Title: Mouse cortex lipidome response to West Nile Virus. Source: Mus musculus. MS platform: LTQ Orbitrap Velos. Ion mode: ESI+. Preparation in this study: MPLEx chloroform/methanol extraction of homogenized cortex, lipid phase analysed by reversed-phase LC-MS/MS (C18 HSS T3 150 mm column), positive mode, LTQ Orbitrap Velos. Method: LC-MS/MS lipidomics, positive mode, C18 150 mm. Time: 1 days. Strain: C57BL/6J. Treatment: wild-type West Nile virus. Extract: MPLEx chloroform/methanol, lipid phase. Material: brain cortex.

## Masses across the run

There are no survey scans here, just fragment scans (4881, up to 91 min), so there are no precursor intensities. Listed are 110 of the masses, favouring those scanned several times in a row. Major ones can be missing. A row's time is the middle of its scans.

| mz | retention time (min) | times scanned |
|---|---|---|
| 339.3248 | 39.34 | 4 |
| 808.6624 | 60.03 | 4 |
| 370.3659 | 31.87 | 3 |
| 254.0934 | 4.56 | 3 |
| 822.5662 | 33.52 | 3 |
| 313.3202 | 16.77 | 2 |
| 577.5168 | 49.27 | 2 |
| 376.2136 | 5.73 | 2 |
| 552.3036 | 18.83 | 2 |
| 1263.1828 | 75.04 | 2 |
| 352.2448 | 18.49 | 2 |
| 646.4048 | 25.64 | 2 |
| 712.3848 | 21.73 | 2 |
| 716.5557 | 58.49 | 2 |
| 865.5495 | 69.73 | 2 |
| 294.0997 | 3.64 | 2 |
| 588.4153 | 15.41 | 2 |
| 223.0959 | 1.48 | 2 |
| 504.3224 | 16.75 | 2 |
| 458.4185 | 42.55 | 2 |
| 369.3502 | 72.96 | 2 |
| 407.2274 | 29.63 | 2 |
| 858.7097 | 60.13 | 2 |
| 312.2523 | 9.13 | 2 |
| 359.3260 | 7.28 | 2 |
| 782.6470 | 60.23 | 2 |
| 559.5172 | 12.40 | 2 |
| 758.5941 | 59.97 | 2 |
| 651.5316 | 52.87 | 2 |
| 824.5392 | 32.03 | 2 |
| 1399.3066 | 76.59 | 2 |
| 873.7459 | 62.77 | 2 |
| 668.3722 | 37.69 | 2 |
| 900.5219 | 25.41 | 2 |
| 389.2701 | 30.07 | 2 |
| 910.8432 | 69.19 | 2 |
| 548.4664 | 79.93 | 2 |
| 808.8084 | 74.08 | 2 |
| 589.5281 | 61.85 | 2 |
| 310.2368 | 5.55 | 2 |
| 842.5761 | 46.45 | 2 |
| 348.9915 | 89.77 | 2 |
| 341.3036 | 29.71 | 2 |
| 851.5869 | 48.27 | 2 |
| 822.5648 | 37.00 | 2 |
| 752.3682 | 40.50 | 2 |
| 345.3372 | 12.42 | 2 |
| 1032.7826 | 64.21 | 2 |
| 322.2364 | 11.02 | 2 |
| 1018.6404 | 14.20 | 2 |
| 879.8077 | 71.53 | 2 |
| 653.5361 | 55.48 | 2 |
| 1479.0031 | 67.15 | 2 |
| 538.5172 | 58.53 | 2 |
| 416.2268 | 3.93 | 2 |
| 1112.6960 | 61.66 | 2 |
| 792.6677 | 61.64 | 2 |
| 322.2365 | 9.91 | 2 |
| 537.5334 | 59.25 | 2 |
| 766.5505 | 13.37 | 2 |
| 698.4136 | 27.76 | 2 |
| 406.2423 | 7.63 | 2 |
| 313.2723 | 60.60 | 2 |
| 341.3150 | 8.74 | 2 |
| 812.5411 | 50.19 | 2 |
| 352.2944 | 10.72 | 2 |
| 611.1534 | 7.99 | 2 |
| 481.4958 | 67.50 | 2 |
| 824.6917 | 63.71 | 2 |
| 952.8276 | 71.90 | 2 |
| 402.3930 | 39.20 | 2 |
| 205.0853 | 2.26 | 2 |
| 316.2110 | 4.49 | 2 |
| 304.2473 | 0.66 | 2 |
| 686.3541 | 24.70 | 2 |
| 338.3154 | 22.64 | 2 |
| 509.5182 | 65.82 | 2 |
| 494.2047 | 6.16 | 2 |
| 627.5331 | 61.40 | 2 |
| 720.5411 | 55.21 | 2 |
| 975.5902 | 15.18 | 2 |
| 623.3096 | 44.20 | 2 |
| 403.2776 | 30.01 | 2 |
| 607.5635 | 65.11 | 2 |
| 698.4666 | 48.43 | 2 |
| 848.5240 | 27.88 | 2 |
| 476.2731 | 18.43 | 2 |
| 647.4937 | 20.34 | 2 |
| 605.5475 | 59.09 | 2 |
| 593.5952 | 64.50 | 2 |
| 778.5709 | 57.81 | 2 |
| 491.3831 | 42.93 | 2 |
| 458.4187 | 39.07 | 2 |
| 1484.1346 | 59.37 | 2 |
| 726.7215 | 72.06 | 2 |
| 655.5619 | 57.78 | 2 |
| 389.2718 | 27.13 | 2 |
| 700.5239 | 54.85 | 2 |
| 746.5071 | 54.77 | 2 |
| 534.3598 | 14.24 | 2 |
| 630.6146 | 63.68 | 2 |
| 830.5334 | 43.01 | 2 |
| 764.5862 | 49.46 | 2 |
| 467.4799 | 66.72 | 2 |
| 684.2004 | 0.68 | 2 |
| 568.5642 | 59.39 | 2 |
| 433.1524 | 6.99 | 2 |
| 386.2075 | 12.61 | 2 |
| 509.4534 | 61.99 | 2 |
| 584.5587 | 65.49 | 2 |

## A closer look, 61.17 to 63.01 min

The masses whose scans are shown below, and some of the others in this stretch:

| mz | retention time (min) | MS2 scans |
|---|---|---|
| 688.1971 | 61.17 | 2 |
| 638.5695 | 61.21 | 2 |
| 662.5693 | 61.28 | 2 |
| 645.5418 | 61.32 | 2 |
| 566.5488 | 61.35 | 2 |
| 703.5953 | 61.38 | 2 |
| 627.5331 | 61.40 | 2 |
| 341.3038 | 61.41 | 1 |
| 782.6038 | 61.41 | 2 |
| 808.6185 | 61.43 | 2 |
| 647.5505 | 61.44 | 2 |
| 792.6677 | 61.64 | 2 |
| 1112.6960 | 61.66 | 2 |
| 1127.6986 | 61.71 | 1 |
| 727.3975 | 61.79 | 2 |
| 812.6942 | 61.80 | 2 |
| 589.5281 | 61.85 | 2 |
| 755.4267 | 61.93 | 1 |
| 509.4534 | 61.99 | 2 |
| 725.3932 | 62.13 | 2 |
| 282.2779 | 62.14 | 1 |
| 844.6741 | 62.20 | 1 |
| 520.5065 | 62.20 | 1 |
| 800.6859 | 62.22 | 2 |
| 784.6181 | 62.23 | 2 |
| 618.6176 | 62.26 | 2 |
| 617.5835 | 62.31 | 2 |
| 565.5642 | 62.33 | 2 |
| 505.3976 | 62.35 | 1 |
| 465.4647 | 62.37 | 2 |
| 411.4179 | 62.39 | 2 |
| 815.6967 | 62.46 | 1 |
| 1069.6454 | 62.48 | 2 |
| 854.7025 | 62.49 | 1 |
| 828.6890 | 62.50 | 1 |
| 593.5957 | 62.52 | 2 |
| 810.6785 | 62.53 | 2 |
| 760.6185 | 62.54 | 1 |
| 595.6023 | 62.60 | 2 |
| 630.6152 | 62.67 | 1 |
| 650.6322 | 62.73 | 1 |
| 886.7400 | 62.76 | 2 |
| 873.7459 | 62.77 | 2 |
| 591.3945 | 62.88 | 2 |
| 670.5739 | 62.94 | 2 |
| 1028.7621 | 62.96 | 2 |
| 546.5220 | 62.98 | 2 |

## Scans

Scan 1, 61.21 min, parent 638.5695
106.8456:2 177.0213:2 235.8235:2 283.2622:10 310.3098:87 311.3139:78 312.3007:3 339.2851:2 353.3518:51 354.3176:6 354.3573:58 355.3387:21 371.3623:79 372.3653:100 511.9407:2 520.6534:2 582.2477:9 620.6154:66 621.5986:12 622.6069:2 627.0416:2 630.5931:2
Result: Tentative composition C39H76NO5+.

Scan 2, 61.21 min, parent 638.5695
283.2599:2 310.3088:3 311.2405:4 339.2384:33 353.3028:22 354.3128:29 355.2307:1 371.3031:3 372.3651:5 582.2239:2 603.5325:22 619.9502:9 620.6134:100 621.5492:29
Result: Tentative composition C39H76NO5+.

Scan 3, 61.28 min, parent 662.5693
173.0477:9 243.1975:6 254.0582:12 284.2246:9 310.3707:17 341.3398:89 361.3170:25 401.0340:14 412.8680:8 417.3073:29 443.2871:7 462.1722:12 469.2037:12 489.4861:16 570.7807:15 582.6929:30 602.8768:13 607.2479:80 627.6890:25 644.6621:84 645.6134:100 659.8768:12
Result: The ion is C41H76NO5+. This scan alone may not settle the call.

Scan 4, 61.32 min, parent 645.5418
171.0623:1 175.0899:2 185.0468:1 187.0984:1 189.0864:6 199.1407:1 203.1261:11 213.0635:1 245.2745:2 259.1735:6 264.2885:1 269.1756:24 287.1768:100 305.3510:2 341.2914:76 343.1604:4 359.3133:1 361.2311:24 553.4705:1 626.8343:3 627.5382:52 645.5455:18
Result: Tentative composition C41H73O5+. This scan alone may not settle the call.

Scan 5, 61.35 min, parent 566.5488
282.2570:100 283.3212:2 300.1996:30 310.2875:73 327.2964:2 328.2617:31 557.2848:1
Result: Tentative composition C36H72NO3+. This scan alone may not settle the call.

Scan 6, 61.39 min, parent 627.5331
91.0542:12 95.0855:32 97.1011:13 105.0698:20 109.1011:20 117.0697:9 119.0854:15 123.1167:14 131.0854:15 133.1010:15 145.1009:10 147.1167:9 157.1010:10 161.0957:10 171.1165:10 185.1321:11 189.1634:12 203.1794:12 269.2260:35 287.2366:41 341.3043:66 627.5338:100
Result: Ion C41H71O4+, likely [M+H-H2O]+ of C41H72O5; structure open.
Assigned peaks:
- m/z 91.0542 C7H7+
- m/z 95.0855 C7H11+
- m/z 97.1011 C7H13+
- m/z 105.0698 C8H9+
- m/z 109.1011 C8H13+
- m/z 117.0697 C9H9+
- m/z 119.0854 C9H11+
- m/z 123.1167 C9H15+
- m/z 131.0854 C10H11+
- m/z 133.1010 C10H13+
- m/z 145.1009 C11H13+
- m/z 147.1167 C11H15+
- m/z 157.1010 C12H13+
- m/z 161.0957 C11H13O+
- m/z 171.1165 C13H15+
- m/z 185.1321 C14H17+
- m/z 189.1634 C14H21+
- m/z 203.1794 C15H23+
- m/z 269.2260 C20H29+
- m/z 287.2366 C20H31O+
- m/z 341.3043 C21H41O3+
- m/z 627.5338 C41H71O4+ (precursor)

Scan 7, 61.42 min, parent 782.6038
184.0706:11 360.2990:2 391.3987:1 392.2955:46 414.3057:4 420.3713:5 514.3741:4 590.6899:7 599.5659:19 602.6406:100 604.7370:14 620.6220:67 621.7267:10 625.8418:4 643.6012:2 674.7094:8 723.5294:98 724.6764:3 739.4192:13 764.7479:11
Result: Tentative composition C45H85NO7P+.

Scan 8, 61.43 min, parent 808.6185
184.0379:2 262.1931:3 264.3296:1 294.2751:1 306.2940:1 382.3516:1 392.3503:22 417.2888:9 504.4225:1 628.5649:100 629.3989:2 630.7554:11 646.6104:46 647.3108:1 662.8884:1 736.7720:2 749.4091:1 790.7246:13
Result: The ion is C47H87NO7P+. This scan alone may not settle the call.
Assigned peaks:
- m/z 392.3503 C25H46NO2+
- m/z 628.5649 C41H74NO3+
- m/z 646.6104 C42H80NO3+

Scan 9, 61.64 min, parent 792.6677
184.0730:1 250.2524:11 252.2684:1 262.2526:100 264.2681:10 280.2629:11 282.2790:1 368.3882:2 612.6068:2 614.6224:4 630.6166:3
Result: A weak lead: HexCer 42:2;O2, C48H91NO8, [M+H-H2O]+.
Assigned peaks:
- m/z 250.2524 C17H32N+
- m/z 262.2526 C18H32N+
- m/z 264.2681 C18H34N+
- m/z 280.2629 C18H34NO+

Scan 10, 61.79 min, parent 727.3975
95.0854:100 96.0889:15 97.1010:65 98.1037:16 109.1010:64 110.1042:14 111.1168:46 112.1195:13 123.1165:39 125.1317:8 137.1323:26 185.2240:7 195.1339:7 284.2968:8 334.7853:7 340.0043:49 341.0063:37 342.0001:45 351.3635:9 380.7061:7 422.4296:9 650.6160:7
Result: Low-mass fragments fit 137.1323 C10H17+, 125.1317 C9H17+, 123.1165 C9H15+, 111.1168 C8H15+, 109.1010 C8H13+, 97.1010 C7H13+, 95.0854 C7H11+. Formula candidates: C36H59N2O13+, score 0.16. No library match.

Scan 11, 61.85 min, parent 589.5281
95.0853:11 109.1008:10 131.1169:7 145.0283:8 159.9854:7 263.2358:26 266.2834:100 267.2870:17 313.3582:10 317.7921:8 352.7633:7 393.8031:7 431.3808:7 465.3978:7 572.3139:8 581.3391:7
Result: The ion is C37H69N2O3+. This ion alone may not settle the call.
Assigned peaks:
- m/z 95.0853 C7H11+
- m/z 109.1008 C8H13+
- m/z 131.1169 C6H15N2O+
- m/z 145.0283 C9H5O2+
- m/z 263.2358 C18H31O+
- m/z 266.2834 C18H36N+
- m/z 313.3582 C20H45N2+

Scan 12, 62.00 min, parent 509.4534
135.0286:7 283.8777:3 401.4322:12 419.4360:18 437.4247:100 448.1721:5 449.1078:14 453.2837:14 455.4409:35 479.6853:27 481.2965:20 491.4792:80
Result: Tentative composition C32H61O4+. This scan alone may not settle the call. Some main peaks are unassigned, so the spectrum may be mixed.

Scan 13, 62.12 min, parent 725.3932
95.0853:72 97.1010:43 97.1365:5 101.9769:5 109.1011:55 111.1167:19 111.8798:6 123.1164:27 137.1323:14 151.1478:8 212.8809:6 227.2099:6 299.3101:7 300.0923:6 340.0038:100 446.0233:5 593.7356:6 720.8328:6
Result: Low-mass fragments fit 151.1478 C11H19+, 137.1323 C10H17+, 123.1164 C9H15+, 111.1167 C8H15+, 109.1011 C8H13+, 97.1010 C7H13+, 95.0853 C7H11+. Formula: undetermined. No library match.

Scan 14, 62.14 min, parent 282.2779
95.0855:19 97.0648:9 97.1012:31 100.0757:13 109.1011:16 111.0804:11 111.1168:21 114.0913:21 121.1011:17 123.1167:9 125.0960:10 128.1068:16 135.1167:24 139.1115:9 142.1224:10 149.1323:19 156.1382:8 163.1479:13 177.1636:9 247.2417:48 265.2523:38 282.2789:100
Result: The ion is C18H36NO+.
Assigned peaks:
- m/z 95.0855 C7H11+
- m/z 97.0648 C6H9O+
- m/z 97.1012 C7H13+
- m/z 100.0757 C5H10NO+
- m/z 109.1011 C8H13+
- m/z 111.0804 C7H11O+
- m/z 111.1168 C8H15+
- m/z 114.0913 C6H12NO+
- m/z 121.1011 C9H13+
- m/z 123.1167 C9H15+
- m/z 125.0960 C8H13O+
- m/z 128.1068 C7H14NO+
- m/z 135.1167 C10H15+
- m/z 139.1115 C9H15O+
- m/z 142.1224 C8H16NO+
- m/z 149.1323 C11H17+
- m/z 156.1382 C9H18NO+
- m/z 247.2417 C18H31+ (loss of H2O + NH3)
- m/z 265.2523 C18H33O+ (loss of NH3)
- m/z 282.2789 C18H36NO+ (precursor)

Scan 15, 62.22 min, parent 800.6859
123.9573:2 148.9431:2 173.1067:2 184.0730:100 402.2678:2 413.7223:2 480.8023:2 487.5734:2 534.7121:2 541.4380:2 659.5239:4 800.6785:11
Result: A weak lead: PE O-42:0, C47H96NO7P, [M+H-H2O]+.
Assigned peaks:
- m/z 184.0730 C5H15NO4P+

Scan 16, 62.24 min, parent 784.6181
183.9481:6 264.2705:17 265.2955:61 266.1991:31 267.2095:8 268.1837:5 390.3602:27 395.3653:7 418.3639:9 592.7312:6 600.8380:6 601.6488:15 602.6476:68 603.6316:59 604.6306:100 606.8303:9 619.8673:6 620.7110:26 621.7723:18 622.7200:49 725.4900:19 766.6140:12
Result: The ion is C45H87NO7P+. This scan alone may not settle the call.

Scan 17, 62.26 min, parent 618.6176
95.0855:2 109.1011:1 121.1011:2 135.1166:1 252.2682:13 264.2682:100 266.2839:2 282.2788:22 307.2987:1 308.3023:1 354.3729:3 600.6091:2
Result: Level 3: Cer 18:1;O2/23:0 | C41H81NO3 | [M+H-H2O]+.
Assigned peaks:
- m/z 252.2682 C17H34N+
- m/z 264.2682 C18H34N+
- m/z 282.2788 C18H36NO+

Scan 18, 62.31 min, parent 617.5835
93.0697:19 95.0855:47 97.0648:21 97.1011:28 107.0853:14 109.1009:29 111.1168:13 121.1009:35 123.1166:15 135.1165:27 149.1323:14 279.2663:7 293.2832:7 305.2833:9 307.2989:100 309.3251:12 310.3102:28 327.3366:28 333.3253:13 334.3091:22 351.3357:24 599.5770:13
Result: Low-mass fragments fit 149.1323 C11H17+, 135.1165 C10H15+, 123.1166 C9H15+, 121.1009 C9H13+, 111.1168 C8H15+, 109.1009 C8H13+, 107.0853 C8H11+, 97.1011 C7H13+, 97.0648 C6H9O+, 95.0855 C7H11+, 93.0697 C7H9+. Formula candidates: C41H77O3+, score 0.32. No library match.

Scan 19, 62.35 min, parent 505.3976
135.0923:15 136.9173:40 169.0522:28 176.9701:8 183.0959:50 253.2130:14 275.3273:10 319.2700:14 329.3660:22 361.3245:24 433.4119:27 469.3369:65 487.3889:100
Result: Tentative composition C30H53N2O4+.

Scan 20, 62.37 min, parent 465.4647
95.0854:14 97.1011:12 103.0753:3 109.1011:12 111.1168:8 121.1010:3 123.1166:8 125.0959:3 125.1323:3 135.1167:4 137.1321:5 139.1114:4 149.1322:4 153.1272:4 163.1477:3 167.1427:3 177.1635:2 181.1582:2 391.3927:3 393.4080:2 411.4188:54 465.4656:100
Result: Tentative composition C31H61O2+. This ion alone may not settle the call.
Assigned peaks:
- m/z 95.0854 C7H11+
- m/z 97.1011 C7H13+
- m/z 103.0753 C5H11O2+
- m/z 109.1011 C8H13+
- m/z 111.1168 C8H15+
- m/z 121.1010 C9H13+
- m/z 123.1166 C9H15+
- m/z 125.0959 C8H13O+
- m/z 125.1323 C9H17+
- m/z 135.1167 C10H15+
- m/z 137.1321 C10H17+
- m/z 139.1114 C9H15O+
- m/z 149.1322 C11H17+
- m/z 153.1272 C10H17O+
- m/z 163.1477 C12H19+
- m/z 167.1427 C11H19O+
- m/z 177.1635 C13H21+
- m/z 181.1582 C12H21O+
- m/z 391.3927 C27H51O+ (loss of C4H10O)
- m/z 393.4080 C27H53O+ (loss of C4H8O)
- m/z 411.4188 C27H55O2+ (loss of C4H6)
- m/z 465.4656 C31H61O2+ (precursor)

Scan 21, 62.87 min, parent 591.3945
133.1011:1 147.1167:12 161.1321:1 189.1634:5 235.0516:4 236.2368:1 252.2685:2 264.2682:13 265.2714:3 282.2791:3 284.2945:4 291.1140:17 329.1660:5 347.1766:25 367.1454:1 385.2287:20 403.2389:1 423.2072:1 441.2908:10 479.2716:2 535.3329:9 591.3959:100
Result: Ion C38H56O3P+, likely [M+H]+ of C38H55O3P; structure open. Likely class: Benzene and substituted derivatives.
Chance of each structure for C38H55O3P [M+H]+:
- (4-tert-butylphenyl) bis(2,4-ditert-butylphenyl) phosphite, CC(C)(C)c1ccc(OP(Oc2ccc(C(C)(C)C)cc2C(C)(C)C)Oc2ccc(C(C)(C)C)cc2C(C)(C)C)cc1 (0.21)
- something else (0.79)
Assigned peaks:
- m/z 133.1011 C10H13+
- m/z 147.1167 C11H15+
- m/z 161.1321 C12H17+
- m/z 189.1634 C14H21+
- m/z 235.0516 C12H12O3P+
- m/z 291.1140 C16H20O3P+
- m/z 347.1766 C20H28O3P+
- m/z 367.1454 C22H24O3P+
- m/z 403.2389 C24H36O3P+
- m/z 423.2072 C26H32O3P+
- m/z 479.2716 C30H40O3P+
- m/z 535.3329 C34H48O3P+ (loss of C4H8)
- m/z 591.3959 C38H56O3P+ (precursor)

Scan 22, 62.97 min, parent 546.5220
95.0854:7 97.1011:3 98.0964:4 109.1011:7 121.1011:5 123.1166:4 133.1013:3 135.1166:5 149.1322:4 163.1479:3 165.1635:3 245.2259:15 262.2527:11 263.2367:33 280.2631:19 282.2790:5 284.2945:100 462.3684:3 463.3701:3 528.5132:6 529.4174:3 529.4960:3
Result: Ion C36H68NO2+, likely [M+H]+ of C36H67NO2; structure open.
Chance of each structure for C36H67NO2 [M+H]+:
- CCCCCC=CCC=CCCCCCCCC(=O)NC(=O)CCCCCCCCCCCCCCCCC (in silico) (0.16)
- something else (0.84)
Assigned peaks:
- m/z 95.0854 C7H11+
- m/z 109.1011 C8H13+
- m/z 121.1011 C9H13+
- m/z 123.1166 C9H15+
- m/z 135.1166 C10H15+
- m/z 245.2259 C18H29+
- m/z 262.2527 C18H32N+
- m/z 263.2367 C18H31O+
- m/z 280.2631 C18H34NO+
- m/z 282.2790 C18H36NO+
- m/z 284.2945 C18H38NO+
- m/z 528.5132 C36H66NO+ (loss of H2O)

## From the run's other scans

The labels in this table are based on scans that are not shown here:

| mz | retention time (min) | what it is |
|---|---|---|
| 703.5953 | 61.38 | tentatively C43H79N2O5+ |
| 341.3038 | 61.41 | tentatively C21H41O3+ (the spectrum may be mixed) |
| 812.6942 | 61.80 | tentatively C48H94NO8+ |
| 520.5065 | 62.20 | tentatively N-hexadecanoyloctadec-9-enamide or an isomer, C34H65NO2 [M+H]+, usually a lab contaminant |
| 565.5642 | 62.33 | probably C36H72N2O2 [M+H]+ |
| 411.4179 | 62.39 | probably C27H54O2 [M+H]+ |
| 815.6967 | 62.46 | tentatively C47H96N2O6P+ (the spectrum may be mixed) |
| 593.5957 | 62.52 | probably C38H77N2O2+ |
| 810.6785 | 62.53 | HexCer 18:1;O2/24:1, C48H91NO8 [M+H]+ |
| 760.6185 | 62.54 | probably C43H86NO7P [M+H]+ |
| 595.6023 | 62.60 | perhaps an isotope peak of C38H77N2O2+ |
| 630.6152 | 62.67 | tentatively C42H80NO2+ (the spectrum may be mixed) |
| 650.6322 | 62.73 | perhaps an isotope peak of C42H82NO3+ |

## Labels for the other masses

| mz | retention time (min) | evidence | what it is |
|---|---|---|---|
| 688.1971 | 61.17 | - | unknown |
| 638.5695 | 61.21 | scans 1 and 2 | tentatively C39H76NO5+ |
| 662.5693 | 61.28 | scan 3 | probably C41H76NO5+ |
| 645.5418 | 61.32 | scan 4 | tentatively C41H73O5+ |
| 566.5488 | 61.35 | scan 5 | tentatively C36H72NO3+ |
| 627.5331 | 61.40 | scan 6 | probably C41H72O5 [M+H-H2O]+ |
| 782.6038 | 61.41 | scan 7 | tentatively C45H85NO7P+ |
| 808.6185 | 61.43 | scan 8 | probably C47H87NO7P+ |
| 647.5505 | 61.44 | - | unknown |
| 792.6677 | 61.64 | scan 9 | tentatively HexCer 42:2;O2, C48H91NO8 [M+H-H2O]+ |
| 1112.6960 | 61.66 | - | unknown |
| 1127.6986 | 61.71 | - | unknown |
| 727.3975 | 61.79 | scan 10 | unknown |
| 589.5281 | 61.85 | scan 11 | probably C37H69N2O3+ |
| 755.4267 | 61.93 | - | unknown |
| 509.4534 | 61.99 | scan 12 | tentatively C32H61O4+ (the spectrum may be mixed) |
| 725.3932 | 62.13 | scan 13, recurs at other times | unknown (perhaps background, or a peak's tail) |
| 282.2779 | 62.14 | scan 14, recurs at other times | C18H36NO+ (perhaps background, or a peak's tail) |
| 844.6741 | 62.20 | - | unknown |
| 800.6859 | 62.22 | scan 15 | tentatively PE O-42:0, C47H96NO7P [M+H-H2O]+ |
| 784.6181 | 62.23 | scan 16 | probably C45H87NO7P+ |
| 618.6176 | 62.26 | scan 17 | Cer 18:1;O2/23:0, C41H81NO3 [M+H-H2O]+ |
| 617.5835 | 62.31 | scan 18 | unknown |
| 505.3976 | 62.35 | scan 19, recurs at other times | tentatively C30H53N2O4+ (perhaps background, or a peak's tail) |
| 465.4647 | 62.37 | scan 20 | tentatively C31H61O2+ |
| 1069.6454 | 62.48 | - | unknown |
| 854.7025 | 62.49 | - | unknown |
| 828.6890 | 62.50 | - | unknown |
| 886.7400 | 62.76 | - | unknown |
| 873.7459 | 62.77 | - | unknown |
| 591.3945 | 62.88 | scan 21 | probably C38H55O3P [M+H]+ |
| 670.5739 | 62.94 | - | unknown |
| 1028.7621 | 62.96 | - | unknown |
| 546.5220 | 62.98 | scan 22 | probably C36H67NO2 [M+H]+ |